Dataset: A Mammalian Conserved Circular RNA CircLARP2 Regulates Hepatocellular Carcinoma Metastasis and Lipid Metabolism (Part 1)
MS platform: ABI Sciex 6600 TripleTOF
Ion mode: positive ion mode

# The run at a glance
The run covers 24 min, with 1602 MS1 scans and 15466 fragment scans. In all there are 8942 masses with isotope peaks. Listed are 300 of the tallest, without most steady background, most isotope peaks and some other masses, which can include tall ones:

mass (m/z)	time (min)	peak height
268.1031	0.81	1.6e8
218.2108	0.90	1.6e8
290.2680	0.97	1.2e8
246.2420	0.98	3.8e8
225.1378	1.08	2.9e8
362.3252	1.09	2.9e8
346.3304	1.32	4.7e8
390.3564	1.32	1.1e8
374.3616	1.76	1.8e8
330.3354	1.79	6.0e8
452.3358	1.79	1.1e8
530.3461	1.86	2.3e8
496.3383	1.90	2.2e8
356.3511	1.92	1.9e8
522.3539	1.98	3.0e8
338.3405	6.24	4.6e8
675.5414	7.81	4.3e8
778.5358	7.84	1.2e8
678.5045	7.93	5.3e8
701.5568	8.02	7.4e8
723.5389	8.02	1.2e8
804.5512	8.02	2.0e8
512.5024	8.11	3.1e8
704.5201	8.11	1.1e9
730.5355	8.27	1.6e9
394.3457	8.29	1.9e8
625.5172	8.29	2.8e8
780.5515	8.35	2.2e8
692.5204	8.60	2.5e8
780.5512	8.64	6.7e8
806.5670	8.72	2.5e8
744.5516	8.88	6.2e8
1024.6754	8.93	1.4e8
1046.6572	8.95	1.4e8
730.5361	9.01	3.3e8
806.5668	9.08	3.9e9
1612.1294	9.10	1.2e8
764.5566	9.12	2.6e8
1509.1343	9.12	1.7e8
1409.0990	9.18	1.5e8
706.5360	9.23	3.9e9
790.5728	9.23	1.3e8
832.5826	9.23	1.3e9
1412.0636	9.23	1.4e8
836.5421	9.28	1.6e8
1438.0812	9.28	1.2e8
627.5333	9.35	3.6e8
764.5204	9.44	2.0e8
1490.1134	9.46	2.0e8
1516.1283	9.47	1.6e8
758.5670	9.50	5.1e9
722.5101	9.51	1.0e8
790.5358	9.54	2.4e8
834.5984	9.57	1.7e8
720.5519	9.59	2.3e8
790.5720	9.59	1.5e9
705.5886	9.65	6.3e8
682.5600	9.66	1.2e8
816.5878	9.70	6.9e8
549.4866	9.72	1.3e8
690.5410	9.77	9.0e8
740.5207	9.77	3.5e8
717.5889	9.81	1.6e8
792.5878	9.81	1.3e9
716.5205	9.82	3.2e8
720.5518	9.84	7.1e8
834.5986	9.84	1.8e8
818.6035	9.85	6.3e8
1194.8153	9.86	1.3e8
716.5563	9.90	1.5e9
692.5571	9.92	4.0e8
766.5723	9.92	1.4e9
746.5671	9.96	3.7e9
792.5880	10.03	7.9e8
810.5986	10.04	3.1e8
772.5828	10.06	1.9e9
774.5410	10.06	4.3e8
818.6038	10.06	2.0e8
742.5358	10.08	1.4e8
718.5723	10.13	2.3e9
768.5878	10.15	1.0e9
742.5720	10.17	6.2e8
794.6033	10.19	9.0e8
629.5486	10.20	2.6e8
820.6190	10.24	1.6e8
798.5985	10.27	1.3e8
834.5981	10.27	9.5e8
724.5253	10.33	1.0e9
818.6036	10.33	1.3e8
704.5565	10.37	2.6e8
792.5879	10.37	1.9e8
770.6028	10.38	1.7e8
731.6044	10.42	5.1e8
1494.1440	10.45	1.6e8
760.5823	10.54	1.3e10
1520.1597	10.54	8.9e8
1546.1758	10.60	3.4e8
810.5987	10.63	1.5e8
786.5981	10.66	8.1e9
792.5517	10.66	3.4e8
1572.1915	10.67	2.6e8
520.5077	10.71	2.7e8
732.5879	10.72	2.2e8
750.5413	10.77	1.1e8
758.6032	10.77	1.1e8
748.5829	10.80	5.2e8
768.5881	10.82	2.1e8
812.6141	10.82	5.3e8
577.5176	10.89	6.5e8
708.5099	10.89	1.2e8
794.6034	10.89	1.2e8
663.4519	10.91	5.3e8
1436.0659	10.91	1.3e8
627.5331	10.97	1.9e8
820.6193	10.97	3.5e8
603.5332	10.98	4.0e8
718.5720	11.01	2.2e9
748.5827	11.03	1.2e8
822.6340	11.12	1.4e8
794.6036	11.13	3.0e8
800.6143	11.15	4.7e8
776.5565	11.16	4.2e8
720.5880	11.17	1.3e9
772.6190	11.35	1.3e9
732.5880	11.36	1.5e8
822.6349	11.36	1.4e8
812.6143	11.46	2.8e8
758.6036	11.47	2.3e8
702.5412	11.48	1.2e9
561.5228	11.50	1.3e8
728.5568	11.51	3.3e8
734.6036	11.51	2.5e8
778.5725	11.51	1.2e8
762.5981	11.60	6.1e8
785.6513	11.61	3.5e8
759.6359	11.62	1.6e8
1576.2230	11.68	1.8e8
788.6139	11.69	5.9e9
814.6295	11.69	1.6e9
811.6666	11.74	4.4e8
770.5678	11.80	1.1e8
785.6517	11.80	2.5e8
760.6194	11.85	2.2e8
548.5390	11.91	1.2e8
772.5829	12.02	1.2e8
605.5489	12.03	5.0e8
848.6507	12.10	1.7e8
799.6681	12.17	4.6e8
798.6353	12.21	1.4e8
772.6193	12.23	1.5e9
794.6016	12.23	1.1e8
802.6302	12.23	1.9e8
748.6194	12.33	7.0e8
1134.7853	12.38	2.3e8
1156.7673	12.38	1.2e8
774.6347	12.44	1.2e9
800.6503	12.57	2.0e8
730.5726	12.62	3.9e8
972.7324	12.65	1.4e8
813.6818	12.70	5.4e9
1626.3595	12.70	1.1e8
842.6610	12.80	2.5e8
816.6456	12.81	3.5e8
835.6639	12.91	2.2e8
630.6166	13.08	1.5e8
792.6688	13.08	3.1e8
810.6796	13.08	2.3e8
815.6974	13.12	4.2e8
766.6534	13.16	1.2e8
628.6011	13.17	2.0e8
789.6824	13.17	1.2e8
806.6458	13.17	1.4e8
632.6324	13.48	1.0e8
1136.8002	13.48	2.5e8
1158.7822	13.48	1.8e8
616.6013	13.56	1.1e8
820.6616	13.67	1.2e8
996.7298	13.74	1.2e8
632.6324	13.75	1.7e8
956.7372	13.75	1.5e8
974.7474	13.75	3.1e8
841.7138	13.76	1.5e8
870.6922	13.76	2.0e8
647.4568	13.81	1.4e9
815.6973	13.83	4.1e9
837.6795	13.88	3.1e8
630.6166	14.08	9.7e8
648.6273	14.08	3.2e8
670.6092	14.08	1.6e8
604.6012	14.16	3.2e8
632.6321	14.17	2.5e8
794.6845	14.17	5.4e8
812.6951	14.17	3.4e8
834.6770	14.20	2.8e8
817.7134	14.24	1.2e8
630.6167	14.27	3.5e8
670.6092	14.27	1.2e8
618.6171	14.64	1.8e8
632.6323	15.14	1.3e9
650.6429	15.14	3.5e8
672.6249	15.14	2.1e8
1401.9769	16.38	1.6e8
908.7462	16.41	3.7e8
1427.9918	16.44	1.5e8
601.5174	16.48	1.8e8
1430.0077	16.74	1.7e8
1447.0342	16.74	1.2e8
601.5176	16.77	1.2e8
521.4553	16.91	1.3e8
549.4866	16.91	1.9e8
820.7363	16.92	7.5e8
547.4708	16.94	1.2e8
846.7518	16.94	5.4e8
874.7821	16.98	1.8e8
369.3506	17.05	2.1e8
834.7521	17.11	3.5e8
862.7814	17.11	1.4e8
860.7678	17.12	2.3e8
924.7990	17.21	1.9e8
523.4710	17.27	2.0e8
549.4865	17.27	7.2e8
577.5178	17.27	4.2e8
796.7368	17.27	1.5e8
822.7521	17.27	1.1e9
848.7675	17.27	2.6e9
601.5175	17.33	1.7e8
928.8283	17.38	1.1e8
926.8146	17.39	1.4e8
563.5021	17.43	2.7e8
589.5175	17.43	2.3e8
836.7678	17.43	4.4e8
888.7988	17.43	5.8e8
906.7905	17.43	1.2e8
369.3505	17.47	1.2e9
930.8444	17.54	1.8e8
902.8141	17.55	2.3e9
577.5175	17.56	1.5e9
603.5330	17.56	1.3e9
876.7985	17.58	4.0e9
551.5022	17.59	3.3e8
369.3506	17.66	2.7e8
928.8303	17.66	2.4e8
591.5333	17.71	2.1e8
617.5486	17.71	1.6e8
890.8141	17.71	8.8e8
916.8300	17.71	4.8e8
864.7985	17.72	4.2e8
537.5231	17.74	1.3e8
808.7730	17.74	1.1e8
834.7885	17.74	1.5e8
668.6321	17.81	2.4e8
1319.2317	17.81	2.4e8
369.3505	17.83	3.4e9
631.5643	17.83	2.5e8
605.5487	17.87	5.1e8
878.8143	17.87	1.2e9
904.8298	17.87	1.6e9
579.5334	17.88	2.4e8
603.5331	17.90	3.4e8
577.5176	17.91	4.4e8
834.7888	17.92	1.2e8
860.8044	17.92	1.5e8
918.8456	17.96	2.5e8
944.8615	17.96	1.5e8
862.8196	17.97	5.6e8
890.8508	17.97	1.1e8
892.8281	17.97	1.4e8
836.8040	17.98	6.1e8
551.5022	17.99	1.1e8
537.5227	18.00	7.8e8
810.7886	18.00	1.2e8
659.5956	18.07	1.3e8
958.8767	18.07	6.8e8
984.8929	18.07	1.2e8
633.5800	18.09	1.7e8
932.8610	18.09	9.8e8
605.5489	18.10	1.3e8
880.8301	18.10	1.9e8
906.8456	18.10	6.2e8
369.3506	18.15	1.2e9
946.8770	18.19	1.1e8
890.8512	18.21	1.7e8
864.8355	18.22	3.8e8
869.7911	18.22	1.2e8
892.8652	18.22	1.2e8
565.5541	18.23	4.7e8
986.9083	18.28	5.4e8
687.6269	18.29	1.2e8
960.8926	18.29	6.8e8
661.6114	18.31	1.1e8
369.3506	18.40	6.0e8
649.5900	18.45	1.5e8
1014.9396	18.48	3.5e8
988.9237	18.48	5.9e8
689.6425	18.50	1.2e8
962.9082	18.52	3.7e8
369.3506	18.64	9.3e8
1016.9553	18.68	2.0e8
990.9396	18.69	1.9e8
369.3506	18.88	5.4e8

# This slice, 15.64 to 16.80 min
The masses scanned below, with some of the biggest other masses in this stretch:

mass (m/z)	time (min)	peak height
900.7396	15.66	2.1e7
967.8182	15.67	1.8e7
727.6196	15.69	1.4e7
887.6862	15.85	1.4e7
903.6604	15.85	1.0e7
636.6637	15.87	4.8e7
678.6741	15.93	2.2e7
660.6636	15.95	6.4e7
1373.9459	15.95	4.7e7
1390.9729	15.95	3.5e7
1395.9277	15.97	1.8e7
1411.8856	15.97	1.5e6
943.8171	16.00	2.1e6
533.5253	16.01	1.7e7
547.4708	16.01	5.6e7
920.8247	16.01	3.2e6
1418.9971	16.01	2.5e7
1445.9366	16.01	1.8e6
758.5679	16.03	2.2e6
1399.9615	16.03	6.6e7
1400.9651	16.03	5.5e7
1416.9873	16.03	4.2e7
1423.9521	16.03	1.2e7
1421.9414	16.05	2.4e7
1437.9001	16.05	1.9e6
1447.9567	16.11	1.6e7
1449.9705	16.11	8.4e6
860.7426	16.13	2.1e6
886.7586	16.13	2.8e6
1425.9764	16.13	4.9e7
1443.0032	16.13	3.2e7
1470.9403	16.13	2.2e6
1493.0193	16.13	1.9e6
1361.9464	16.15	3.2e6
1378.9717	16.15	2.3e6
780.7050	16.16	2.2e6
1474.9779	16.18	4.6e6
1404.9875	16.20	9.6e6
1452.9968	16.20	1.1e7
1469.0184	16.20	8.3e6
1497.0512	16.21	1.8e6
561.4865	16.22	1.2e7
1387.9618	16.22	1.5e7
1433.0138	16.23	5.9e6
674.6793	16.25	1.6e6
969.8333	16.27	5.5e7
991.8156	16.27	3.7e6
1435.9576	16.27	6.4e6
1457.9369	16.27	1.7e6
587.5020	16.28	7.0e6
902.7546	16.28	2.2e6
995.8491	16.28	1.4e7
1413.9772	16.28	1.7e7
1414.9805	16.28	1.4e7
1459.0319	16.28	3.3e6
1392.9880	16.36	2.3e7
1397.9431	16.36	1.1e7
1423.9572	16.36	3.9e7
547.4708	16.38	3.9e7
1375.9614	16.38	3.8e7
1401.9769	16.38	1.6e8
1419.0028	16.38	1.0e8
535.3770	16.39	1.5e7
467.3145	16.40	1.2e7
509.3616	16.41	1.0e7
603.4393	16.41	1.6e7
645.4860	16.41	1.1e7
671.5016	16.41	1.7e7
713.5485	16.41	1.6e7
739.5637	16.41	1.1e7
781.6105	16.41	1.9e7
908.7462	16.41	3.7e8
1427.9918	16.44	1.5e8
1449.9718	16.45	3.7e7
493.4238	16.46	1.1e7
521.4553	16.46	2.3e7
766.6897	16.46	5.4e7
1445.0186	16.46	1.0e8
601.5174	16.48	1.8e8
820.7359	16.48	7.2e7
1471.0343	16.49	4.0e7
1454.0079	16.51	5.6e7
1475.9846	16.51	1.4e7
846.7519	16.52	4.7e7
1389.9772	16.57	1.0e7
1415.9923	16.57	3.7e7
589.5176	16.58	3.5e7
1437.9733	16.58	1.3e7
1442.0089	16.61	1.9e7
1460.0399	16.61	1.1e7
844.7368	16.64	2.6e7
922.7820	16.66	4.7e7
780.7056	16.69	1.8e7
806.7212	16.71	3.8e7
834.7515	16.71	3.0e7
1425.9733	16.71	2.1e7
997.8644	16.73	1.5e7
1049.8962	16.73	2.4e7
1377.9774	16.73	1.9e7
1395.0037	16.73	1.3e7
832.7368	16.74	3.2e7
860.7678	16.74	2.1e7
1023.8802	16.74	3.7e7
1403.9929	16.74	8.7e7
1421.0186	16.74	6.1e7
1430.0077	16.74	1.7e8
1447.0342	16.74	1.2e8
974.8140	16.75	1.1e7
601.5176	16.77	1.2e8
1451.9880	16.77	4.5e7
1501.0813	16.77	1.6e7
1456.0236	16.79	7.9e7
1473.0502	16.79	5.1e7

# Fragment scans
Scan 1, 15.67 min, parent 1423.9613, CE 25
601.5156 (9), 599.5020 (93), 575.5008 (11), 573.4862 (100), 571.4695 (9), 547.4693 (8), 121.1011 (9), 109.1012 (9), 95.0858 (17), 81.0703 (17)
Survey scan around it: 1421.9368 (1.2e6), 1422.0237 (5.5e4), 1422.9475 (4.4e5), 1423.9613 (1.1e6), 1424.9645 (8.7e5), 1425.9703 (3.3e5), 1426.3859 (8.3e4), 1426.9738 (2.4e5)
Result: Composition C79H141O17P2+; not identified further. Much of the strong signal is not assigned to this ion.

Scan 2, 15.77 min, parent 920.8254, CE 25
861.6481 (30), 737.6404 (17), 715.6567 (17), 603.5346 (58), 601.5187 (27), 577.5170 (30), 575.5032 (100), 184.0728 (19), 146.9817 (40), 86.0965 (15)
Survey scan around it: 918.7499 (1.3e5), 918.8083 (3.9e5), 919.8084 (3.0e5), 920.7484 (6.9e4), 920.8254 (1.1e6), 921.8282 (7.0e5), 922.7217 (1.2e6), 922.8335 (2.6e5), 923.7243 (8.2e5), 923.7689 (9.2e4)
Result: Composition C57H110NO7+; not identified further. This scan alone may not settle the call.

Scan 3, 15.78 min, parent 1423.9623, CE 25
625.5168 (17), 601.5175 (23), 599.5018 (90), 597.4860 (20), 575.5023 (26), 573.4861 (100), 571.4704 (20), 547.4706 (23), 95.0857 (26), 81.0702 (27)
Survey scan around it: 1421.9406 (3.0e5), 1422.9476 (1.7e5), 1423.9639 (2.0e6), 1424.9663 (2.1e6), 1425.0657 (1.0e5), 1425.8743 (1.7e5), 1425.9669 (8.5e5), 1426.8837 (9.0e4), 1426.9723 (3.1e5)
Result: Tentative composition C79H141O17P2+. This scan alone may not settle the call. Much of the strong signal is not assigned to this ion.

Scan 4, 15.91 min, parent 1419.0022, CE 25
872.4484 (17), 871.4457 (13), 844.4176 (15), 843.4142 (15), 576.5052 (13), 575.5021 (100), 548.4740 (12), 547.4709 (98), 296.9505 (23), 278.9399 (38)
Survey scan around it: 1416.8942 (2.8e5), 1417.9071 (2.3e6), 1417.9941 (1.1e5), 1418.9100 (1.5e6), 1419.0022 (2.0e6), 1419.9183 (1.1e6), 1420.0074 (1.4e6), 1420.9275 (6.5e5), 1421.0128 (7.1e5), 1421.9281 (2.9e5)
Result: No confident match or formula.

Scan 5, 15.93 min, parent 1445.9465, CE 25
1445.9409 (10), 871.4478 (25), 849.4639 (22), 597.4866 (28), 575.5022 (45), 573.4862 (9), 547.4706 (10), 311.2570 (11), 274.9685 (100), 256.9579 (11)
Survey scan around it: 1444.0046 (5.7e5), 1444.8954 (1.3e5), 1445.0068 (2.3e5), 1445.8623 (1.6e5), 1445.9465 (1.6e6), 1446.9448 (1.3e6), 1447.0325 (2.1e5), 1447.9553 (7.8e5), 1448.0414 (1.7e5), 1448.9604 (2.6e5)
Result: Tentative composition C79H140NaO17P2+. This ion alone may not settle the call.

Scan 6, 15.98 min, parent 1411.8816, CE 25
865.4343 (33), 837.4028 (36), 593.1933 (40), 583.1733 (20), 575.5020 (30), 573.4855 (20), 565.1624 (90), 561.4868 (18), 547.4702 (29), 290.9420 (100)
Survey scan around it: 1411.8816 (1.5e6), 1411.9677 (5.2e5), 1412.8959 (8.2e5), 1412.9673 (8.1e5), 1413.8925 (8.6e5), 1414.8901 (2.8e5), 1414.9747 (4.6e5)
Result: Not annotated.

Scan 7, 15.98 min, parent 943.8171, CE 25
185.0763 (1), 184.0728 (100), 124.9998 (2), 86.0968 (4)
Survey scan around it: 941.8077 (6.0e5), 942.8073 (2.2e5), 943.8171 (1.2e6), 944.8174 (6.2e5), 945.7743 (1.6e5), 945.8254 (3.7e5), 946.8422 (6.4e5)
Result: Tentative composition C55H112N2O7P+.
Annotated peaks:
86.0968 C5H12N+
184.0728 C5H15NO4P+

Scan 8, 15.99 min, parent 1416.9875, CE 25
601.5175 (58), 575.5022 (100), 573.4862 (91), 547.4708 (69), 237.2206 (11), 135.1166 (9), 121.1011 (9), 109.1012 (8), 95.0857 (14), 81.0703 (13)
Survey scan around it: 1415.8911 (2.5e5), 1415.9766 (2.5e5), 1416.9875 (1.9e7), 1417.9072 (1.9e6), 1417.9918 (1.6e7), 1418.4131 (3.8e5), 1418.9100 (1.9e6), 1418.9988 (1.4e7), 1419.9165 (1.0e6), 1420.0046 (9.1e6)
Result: Tentative composition C77H144NO17P2+. Much of the strong signal is not assigned to this ion.

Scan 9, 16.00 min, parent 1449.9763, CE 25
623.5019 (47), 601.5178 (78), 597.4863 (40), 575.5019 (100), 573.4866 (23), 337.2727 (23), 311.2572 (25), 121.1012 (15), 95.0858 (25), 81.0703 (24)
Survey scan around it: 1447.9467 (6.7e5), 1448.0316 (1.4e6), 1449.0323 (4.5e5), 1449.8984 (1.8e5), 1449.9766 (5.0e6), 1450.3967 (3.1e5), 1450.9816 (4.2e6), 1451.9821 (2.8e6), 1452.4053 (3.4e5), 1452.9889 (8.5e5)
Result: Composition C79H144NaO17P2+; not identified further. This ion alone may not settle the call. Much of the strong signal is not assigned to this ion.

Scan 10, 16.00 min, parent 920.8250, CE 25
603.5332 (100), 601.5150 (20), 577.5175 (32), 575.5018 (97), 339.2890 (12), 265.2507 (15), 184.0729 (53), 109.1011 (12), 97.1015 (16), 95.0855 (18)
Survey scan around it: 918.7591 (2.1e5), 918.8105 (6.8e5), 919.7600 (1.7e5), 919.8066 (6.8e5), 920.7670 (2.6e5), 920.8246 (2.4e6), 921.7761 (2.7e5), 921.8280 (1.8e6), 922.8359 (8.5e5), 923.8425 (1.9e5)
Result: By mass alone: 109.1011 C8H13+, 97.1015 C7H13+, 95.0855 C7H11+.

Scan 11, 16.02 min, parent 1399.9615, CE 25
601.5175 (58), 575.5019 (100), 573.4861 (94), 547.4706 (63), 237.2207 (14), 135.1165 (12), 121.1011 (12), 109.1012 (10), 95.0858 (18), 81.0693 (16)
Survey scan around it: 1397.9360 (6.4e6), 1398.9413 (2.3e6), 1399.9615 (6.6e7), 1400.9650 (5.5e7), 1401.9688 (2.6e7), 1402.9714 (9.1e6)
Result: Appears at about the same time as scan 8, and the two masses fit one molecule, C77H140O17P2, as [M+NH4]+ there and [M+H]+ here. The ion is then C77H141O17P2+.

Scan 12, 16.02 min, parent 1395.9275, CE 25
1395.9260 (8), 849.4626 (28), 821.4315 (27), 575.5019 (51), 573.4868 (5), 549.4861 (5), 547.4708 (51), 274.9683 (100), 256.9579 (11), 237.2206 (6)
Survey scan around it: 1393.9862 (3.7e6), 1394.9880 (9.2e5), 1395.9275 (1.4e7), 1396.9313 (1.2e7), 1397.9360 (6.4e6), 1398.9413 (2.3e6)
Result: Tentative composition C75H138NaO17P2+. Much of the strong signal is not assigned to this ion.

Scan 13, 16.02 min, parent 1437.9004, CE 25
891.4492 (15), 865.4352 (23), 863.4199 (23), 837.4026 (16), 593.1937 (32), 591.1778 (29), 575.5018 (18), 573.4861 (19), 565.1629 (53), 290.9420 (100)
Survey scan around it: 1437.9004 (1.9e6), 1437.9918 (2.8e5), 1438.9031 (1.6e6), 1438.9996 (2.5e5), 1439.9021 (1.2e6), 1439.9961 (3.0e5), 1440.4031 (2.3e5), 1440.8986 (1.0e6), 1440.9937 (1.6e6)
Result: Unassigned.

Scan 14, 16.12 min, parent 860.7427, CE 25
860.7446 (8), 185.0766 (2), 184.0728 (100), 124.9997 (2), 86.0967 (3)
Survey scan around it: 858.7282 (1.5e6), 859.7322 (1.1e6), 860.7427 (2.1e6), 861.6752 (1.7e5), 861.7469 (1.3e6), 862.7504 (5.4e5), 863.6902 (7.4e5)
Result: Ion C50H103NO7P+, likely [M+H]+ of C50H102NO7P; structure open.
Annotated peaks:
184.0728 C5H15NO4P+
860.7446 C50H103NO7P+ precursor

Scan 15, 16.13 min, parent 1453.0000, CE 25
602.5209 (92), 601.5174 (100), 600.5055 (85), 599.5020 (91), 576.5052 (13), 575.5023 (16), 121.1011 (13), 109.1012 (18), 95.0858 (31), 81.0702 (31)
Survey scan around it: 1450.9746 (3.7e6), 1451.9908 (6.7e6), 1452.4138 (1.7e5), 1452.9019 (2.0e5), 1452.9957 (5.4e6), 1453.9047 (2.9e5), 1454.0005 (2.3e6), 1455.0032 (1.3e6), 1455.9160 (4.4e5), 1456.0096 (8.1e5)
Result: Tentative composition C81H145O17P2+. What was isolated is the M+1 isotope of that ion.

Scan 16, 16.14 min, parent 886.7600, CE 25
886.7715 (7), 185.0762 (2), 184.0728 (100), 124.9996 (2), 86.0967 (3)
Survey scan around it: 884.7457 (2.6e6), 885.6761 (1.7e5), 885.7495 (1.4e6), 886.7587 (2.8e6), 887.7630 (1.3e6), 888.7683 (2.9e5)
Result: Ion C52H105NO7P+, likely [M+H]+ of C52H104NO7P; structure open. Likely class: Glycerophospholipids.
Annotated peaks:
184.0728 C5H15NO4P+
886.7715 C52H105NO7P+ precursor

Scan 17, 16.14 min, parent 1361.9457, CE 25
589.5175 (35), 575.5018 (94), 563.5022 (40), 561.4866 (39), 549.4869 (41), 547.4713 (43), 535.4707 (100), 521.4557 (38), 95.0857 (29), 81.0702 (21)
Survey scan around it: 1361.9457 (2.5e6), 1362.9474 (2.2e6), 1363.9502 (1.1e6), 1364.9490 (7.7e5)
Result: By mass alone: 95.0857 C7H11+, 81.0702 C6H9+.

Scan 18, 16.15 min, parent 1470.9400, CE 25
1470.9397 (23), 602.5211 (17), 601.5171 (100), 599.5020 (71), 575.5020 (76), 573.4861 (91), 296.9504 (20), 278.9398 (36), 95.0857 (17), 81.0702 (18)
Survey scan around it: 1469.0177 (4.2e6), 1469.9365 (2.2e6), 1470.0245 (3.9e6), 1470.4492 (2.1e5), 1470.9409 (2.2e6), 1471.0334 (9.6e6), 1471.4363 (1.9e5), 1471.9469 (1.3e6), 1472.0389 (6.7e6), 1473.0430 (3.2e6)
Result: By mass alone: 95.0857 C7H11+, 81.0702 C6H9+. The spectrum may be mixed.

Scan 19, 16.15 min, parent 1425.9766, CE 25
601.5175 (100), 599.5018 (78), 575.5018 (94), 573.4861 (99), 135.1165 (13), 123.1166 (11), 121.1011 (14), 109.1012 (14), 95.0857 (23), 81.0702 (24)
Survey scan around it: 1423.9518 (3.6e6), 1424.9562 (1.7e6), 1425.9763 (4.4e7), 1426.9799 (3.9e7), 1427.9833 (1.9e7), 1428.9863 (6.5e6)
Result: Composition C79H143O17P2+; not identified further. Much of the strong signal is not assigned to this ion.

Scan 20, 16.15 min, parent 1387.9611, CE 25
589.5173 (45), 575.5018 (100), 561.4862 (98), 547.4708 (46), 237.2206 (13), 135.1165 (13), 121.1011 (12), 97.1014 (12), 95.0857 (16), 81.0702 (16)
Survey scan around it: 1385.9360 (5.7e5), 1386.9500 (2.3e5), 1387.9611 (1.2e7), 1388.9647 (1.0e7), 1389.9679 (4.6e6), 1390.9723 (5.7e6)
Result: By mass alone: 135.1165 C10H15+, 121.1011 C9H13+, 97.1014 C7H13+, 95.0857 C7H11+, 81.0702 C6H9+.

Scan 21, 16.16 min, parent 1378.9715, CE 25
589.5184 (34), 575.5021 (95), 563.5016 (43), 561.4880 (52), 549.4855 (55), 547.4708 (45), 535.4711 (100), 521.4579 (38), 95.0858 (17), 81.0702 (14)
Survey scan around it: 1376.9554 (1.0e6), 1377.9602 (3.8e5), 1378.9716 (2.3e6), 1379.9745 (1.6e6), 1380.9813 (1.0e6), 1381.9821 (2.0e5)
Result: By mass alone: 95.0858 C7H11+, 81.0702 C6H9+.

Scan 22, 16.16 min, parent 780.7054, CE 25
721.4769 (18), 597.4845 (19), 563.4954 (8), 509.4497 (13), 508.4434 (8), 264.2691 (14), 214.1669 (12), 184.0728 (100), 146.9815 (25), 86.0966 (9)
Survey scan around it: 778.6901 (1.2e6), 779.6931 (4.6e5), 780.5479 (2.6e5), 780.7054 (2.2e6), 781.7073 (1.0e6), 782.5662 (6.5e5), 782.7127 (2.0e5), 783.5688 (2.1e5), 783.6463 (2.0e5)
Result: By mass alone: 86.0966 C5H12N+.

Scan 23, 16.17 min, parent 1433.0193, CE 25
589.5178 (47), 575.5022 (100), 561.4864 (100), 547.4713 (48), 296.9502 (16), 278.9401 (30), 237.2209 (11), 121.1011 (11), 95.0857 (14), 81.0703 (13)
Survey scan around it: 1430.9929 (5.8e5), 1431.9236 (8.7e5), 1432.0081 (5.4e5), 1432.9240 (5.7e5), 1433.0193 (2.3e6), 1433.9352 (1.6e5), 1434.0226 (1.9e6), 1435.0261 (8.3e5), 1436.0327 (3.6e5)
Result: By mass alone: 121.1011 C9H13+, 95.0857 C7H11+, 81.0703 C6H9+.

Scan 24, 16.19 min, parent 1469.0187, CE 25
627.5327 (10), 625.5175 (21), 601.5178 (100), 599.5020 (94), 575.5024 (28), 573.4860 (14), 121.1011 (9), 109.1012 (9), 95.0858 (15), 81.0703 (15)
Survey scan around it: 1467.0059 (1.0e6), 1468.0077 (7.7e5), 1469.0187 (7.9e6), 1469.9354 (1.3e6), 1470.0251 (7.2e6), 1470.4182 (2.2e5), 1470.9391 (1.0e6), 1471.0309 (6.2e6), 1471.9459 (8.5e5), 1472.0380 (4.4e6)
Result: Tentative composition C81H148NO17P2+. Much of the strong signal is not assigned to this ion.

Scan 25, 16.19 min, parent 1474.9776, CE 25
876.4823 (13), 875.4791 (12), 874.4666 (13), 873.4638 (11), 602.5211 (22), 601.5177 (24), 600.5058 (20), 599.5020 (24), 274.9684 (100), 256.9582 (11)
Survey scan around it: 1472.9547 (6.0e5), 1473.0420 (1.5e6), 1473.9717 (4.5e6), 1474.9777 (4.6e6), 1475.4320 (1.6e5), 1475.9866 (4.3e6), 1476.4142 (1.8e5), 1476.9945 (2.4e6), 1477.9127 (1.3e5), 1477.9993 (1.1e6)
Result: Composition C81H144NaO17P2+; not identified further. What was isolated is the M+1 isotope of that ion.

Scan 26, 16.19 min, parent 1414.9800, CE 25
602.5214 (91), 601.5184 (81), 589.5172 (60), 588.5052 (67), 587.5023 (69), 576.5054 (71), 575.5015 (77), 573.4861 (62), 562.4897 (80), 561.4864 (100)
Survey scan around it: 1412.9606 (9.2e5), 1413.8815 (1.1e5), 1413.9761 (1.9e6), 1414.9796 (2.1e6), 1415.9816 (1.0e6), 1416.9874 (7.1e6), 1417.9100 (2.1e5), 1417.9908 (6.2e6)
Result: No annotation.

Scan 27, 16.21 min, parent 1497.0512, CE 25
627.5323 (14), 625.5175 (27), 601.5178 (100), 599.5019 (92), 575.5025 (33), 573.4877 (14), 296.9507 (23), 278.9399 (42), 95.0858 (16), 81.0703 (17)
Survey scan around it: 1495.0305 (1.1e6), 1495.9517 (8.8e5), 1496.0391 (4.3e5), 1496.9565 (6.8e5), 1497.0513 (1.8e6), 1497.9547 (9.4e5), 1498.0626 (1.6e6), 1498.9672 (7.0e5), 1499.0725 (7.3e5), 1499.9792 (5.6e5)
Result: Tentative composition C83H152NO17P2+. Much of the strong signal is not assigned to this ion.

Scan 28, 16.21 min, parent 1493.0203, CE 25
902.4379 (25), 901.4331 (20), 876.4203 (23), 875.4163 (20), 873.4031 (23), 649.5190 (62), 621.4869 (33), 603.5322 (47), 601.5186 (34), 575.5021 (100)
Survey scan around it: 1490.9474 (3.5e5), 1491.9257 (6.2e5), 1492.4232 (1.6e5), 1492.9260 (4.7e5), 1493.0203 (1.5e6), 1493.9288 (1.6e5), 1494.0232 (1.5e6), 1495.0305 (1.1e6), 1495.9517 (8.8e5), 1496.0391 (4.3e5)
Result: Tentative composition C83H148NO17P2+. This ion alone may not settle the call. Much of the strong signal is not assigned to this ion.

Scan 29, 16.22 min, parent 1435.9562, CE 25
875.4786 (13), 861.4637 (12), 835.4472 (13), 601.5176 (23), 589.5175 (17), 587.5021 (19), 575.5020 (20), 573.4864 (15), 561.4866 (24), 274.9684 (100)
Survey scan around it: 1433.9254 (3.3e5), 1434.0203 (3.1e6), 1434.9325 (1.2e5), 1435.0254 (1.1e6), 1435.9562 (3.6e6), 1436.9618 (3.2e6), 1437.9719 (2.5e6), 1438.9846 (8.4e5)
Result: Unassigned.

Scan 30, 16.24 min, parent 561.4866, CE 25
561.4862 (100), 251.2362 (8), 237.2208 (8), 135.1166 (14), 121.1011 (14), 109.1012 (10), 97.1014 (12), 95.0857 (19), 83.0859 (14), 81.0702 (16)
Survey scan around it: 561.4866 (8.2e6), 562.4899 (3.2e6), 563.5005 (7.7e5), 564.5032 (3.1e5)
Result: Composition C36H65O4+; not identified further. Likely class: Glycerolipids.
Annotated peaks:
81.0702 C6H9+
83.0859 C6H11+
95.0857 C7H11+
97.1014 C7H13+
109.1012 C8H13+
121.1011 C9H13+
135.1166 C10H15+
237.2208 C16H29O+
251.2362 C17H31O+
561.4862 C36H65O4+ precursor

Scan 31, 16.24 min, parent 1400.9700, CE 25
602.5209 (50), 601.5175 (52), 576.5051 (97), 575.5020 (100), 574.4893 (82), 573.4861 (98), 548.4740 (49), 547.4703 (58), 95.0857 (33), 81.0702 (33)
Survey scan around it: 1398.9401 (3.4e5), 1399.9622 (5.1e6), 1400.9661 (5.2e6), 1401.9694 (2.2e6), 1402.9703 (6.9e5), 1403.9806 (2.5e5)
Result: By mass alone: 95.0857 C7H11+, 81.0702 C6H9+.

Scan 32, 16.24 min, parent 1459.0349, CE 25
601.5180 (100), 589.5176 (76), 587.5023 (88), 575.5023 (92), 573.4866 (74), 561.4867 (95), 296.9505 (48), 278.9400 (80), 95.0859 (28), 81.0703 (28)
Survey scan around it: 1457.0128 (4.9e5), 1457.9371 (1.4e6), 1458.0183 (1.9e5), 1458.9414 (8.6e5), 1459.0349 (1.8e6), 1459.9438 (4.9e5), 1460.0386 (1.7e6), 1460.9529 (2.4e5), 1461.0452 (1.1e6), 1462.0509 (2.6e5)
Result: By mass alone: 95.0859 C7H11+, 81.0703 C6H9+.

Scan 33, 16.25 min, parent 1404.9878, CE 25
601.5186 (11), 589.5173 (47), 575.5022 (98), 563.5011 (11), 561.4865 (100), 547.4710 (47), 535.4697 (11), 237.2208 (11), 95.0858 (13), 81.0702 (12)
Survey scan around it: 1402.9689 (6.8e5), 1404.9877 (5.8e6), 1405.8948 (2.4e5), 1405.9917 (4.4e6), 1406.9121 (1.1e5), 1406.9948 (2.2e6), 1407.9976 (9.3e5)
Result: By mass alone: 95.0858 C7H11+, 81.0702 C6H9+.

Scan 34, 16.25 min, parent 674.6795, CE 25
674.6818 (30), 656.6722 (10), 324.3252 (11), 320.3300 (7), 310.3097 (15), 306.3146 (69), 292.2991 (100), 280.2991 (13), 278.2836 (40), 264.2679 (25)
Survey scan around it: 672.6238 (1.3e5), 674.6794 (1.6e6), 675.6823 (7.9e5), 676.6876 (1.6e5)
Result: Ion C45H88NO2+, likely [M+H-H2O]+ of C45H89NO3; structure open. Likely class: Sphingolipids.
Annotated peaks:
264.2679 C18H34N+
278.2836 C19H36N+
280.2991 C19H38N+
292.2991 C20H38N+
310.3097 C20H40NO+
324.3252 C21H42NO+
656.6722 C45H86NO+
674.6818 C45H88NO2+ precursor

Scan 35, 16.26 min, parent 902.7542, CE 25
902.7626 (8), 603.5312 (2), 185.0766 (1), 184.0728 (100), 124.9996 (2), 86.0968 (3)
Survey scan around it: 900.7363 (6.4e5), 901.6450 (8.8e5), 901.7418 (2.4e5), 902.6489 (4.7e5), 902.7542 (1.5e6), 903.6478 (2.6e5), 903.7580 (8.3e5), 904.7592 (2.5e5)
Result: phosphatidylcholine; PC 44:0; C52H104NO8P; [M+H]+. Only the total of carbons and double bonds is known.
Annotated peaks:
184.0728 C5H15NO4P+
902.7626 C52H105NO8P+ precursor

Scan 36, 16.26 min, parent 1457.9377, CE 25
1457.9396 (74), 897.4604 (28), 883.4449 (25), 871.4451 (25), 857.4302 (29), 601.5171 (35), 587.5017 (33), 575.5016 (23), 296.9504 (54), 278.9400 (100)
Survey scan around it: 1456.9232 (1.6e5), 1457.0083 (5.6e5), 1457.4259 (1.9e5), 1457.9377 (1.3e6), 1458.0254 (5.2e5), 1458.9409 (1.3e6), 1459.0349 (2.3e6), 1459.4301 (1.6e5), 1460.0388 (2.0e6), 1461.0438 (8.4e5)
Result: No annotation.

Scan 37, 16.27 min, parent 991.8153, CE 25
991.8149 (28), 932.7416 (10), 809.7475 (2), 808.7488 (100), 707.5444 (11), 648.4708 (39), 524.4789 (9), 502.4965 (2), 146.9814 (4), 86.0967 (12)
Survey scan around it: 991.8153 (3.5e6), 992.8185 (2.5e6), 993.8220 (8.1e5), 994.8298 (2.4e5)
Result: Tentatively CCCCCCCCCCCC=CC(OC(=O)CCCCCCCCCCCCCCCCC)C(COP(=O)([O-])OCC[N+](C)(C)C)NC(=O)CCCCCCCCCCCCCCCCC or a related isomer (C57H113N2O7P, [M+Na]+). Likely class: Sphingolipids.
Annotated peaks:
86.0967 C5H12N+
146.9814 C2H5NaO4P+
707.5444 C39H77N2NaO5P+
932.7416 C54H104NNaO7P+
991.8149 C57H113N2NaO7P+ precursor

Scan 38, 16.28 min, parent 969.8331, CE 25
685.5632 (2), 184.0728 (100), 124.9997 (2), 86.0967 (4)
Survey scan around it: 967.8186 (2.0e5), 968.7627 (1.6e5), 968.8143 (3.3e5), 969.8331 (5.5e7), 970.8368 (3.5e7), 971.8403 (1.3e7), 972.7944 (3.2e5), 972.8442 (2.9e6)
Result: Appears at about the same time as scan 37, and together they fit one molecule, C57H113N2O7P, as [M+Na]+ there and [M+H]+ here. So this ion is probably C57H114N2O7P+.
Annotated peaks:
184.0728 C5H15NO4P+

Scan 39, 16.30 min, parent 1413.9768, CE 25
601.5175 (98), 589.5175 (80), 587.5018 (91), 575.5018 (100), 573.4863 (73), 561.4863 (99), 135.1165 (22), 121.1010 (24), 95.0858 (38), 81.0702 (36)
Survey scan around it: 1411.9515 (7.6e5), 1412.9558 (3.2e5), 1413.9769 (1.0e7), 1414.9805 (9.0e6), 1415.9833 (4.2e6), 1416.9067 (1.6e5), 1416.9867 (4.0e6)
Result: By mass alone: 135.1165 C10H15+, 121.1010 C9H13+, 95.0858 C7H11+, 81.0702 C6H9+.

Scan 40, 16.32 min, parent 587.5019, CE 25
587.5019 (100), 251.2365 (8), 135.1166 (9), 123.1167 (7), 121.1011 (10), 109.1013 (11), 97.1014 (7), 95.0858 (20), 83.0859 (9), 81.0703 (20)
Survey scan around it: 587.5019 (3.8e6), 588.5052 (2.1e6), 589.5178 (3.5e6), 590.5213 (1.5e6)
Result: Composition C38H67O4+; not identified further. Likely class: Glycerolipids.
Annotated peaks:
81.0703 C6H9+
83.0859 C6H11+
95.0858 C7H11+
97.1014 C7H13+
109.1013 C8H13+
121.1011 C9H13+
123.1167 C9H15+
135.1166 C10H15+
251.2365 C17H31O+
587.5019 C38H67O4+ precursor

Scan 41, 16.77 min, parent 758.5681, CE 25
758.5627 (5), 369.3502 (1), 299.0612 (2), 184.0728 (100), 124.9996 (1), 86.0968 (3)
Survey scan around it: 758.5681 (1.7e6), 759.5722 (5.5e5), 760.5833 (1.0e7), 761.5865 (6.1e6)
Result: Level 3: PC 34:2 | C42H80NO8P | [M+H]+. Only the total of carbons and double bonds is known.
Annotated peaks:
184.0728 C5H15NO4P+
758.5627 C42H81NO8P+ precursor

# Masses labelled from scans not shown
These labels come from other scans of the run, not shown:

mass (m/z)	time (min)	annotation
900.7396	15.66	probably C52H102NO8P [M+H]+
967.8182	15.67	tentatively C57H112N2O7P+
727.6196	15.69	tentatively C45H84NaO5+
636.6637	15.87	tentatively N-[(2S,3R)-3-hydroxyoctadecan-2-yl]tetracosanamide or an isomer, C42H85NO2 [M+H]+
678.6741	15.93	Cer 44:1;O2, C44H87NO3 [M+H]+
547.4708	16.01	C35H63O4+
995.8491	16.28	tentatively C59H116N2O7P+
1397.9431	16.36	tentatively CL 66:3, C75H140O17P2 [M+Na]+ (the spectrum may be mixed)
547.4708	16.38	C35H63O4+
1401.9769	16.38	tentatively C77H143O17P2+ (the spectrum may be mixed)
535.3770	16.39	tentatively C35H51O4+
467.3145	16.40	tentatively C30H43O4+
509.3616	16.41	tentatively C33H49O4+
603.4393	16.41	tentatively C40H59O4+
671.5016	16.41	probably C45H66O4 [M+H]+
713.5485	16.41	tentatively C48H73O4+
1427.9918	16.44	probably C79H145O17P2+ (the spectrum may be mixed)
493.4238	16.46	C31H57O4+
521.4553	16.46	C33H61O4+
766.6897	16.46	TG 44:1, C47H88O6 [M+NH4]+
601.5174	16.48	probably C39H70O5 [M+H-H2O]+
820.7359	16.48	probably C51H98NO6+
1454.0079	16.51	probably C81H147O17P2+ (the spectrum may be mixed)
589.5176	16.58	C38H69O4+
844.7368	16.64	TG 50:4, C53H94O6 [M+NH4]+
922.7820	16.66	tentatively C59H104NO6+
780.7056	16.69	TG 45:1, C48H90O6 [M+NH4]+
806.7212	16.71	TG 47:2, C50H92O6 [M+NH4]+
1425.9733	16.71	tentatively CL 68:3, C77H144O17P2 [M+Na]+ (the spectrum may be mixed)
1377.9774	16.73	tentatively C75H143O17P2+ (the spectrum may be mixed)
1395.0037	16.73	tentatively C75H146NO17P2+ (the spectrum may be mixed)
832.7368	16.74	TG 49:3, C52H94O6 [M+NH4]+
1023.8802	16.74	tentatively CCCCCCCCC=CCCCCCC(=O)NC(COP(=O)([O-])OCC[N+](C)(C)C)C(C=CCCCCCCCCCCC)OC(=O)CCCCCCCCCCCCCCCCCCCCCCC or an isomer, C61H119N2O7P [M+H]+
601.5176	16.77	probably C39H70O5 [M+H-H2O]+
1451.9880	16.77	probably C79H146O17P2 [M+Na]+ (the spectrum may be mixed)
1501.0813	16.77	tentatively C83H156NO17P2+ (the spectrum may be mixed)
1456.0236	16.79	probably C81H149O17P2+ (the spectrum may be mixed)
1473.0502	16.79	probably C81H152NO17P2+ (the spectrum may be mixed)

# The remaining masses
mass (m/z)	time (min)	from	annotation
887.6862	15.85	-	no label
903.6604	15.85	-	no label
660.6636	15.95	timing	probably [M+H-H2O]+ of the molecule that gives 678.6741 (Cer 44:1;O2)
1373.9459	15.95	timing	probably [M+H]+ of the molecule that gives 1395.9277 (tentatively C75H138O17P2)
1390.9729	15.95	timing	probably [M+NH4]+ of the molecule that gives 1395.9277 (tentatively C75H138O17P2)
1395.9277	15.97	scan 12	tentatively C75H138NaO17P2+ (the spectrum may be mixed), which with 1373.9459 and 1390.9729 fits [M+Na]+ of C75H138O17P2
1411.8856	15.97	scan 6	no label
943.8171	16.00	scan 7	tentatively C55H112N2O7P+
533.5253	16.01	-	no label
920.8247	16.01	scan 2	probably C57H110NO7+
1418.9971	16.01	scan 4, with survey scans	probably an isotope peak of 1416.9873
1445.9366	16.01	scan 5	tentatively C79H140NaO17P2+
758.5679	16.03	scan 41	PC 34:2, C42H80NO8P [M+H]+
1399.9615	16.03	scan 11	tentatively C77H141O17P2+ (the spectrum may be mixed), which with 1421.9414 and 1416.9873 fits [M+H]+ of C77H140O17P2
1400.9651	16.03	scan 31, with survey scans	probably an isotope peak of 1399.9615
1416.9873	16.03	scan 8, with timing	probably [M+NH4]+ of the molecule that gives 1399.9615 (tentatively C77H140O17P2)
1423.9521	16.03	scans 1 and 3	probably C79H141O17P2+ (the spectrum may be mixed)
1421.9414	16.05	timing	probably [M+Na]+ of the molecule that gives 1399.9615 (tentatively C77H140O17P2)
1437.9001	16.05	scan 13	no label
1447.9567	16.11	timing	probably [M+Na]+ of the molecule that gives 1425.9764 (C79H142O17P2)
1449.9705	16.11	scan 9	probably C79H144NaO17P2+ (the spectrum may be mixed)
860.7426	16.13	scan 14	probably C50H102NO7P [M+H]+
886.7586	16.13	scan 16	probably C52H104NO7P [M+H]+
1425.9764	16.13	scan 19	probably C79H143O17P2+ (the spectrum may be mixed), which with 1447.9567 and 1443.0032 fits [M+H]+ of C79H142O17P2
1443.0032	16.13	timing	probably [M+NH4]+ of the molecule that gives 1425.9764 (C79H142O17P2)
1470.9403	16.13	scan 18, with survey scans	probably an isotope peak of 1469.9346
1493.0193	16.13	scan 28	tentatively C83H148NO17P2+ (the spectrum may be mixed)
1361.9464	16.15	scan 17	no label
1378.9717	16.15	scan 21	no label
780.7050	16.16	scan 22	no label
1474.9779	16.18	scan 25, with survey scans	probably an isotope peak of 1473.9728
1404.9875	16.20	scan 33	no label
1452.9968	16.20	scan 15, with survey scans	probably an isotope peak of 1451.9926
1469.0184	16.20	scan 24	tentatively C81H148NO17P2+ (the spectrum may be mixed)
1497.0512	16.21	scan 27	tentatively C83H152NO17P2+ (the spectrum may be mixed)
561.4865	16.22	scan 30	C36H65O4+
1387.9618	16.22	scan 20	no label
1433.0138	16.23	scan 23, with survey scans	probably an isotope peak of 1432.0074
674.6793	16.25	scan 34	probably C45H89NO3 [M+H-H2O]+
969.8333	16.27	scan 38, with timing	probably [M+H]+ of the molecule that gives 991.8156 (C57H113N2O7P)
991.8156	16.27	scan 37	tentatively CCCCCCCCCCCC=CC(OC(=O)CCCCCCCCCCCCCCCCC)C(COP(=O)([O-])OCC[N+](C)(C)C)NC(=O)CCCCCCCCCCCCCCCCC or an isomer, C57H113N2O7P [M+Na]+
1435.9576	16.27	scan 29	no label
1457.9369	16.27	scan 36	no label
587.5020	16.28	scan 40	C38H67O4+
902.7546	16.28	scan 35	PC 44:0, C52H104NO8P [M+H]+
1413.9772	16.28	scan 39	no label
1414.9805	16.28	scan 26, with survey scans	probably an isotope peak of 1413.9772
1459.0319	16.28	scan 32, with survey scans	probably an isotope peak of 1457.0184
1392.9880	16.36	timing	probably [M+NH4]+ of the molecule that gives 1397.9431 (tentatively CL 66:3)
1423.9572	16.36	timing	probably [M+Na]+ of the molecule that gives 1401.9769 (tentatively C77H142O17P2)
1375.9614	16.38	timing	probably [M+H]+ of the molecule that gives 1397.9431 (tentatively CL 66:3)
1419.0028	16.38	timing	probably [M+NH4]+ of the molecule that gives 1401.9769 (tentatively C77H142O17P2)
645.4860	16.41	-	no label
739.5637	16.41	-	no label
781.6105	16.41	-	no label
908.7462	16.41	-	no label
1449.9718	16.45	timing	probably [M+Na]+ of the molecule that gives 1427.9918 (C79H144O17P2)
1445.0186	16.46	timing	probably [M+NH4]+ of the molecule that gives 1427.9918 (C79H144O17P2)
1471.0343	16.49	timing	probably [M+NH4]+ of the molecule that gives 1454.0079 (C81H146O17P2)
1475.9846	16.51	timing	probably [M+Na]+ of the molecule that gives 1454.0079 (C81H146O17P2)
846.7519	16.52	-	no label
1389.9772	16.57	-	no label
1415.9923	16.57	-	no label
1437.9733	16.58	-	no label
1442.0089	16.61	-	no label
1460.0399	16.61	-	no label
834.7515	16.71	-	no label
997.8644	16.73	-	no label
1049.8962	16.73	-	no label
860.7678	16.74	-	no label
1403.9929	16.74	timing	probably [M+H]+ of the molecule that gives 1425.9733 (tentatively CL 68:3)
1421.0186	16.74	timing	probably [M+NH4]+ of the molecule that gives 1425.9733 (tentatively CL 68:3)
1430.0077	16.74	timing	probably [M+H]+ of the molecule that gives 1451.9880 (C79H146O17P2)
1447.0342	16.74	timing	probably [M+NH4]+ of the molecule that gives 1451.9880 (C79H146O17P2)
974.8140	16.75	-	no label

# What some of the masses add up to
- At 15.93 min, 2 masses probably come from one molecule, Cer 44:1;O2 (C44H87NO3): 678.6741 [M+H]+ and 660.6636 [M+H-H2O]+.
- At 15.97 min, 3 masses probably come from one molecule, C75H138O17P2: 1395.9277 [M+Na]+, 1373.9459 [M+H]+ and 1390.9729 [M+NH4]+.
- At 16.03 min, 3 masses probably come from one molecule, C77H140O17P2: 1399.9615 [M+H]+, 1421.9414 [M+Na]+ and 1416.9873 [M+NH4]+.
- At 16.13 min, 3 masses probably come from one molecule, C79H142O17P2: 1425.9764 [M+H]+, 1447.9567 [M+Na]+ and 1443.0032 [M+NH4]+.
- At 16.27 min, 2 masses probably come from one molecule, tentatively CCCCCCCCCCCC=CC(OC(=O)CCCCCCCCCCCCCCCCC)C(COP(=O)([O-])OCC[N+](C)(C)C)NC(=O)CCCCCCCCCCCCCCCCC or an isomer (C57H113N2O7P): 991.8156 [M+Na]+ and 969.8333 [M+H]+.
- At 16.36 min, 3 masses probably come from one molecule, tentatively CL 66:3 (C75H140O17P2): 1397.9431 [M+Na]+, 1375.9614 [M+H]+ and 1392.9880 [M+NH4]+.
- At 16.38 min, 3 masses probably come from one molecule, C77H142O17P2: 1401.9769 [M+H]+, 1423.9572 [M+Na]+ and 1419.0028 [M+NH4]+.
- At 16.44 min, 3 masses probably come from one molecule, C79H144O17P2: 1427.9918 [M+H]+, 1449.9718 [M+Na]+ and 1445.0186 [M+NH4]+.
- At 16.51 min, 3 masses probably come from one molecule, C81H146O17P2: 1454.0079 [M+H]+, 1475.9846 [M+Na]+ and 1471.0343 [M+NH4]+.
- At 16.71 min, 3 masses probably come from one molecule, tentatively CL 68:3 (C77H144O17P2): 1425.9733 [M+Na]+, 1403.9929 [M+H]+ and 1421.0186 [M+NH4]+.
- At 16.77 min, 3 masses probably come from one molecule, C79H146O17P2: 1451.9880 [M+Na]+, 1430.0077 [M+H]+ and 1447.0342 [M+NH4]+.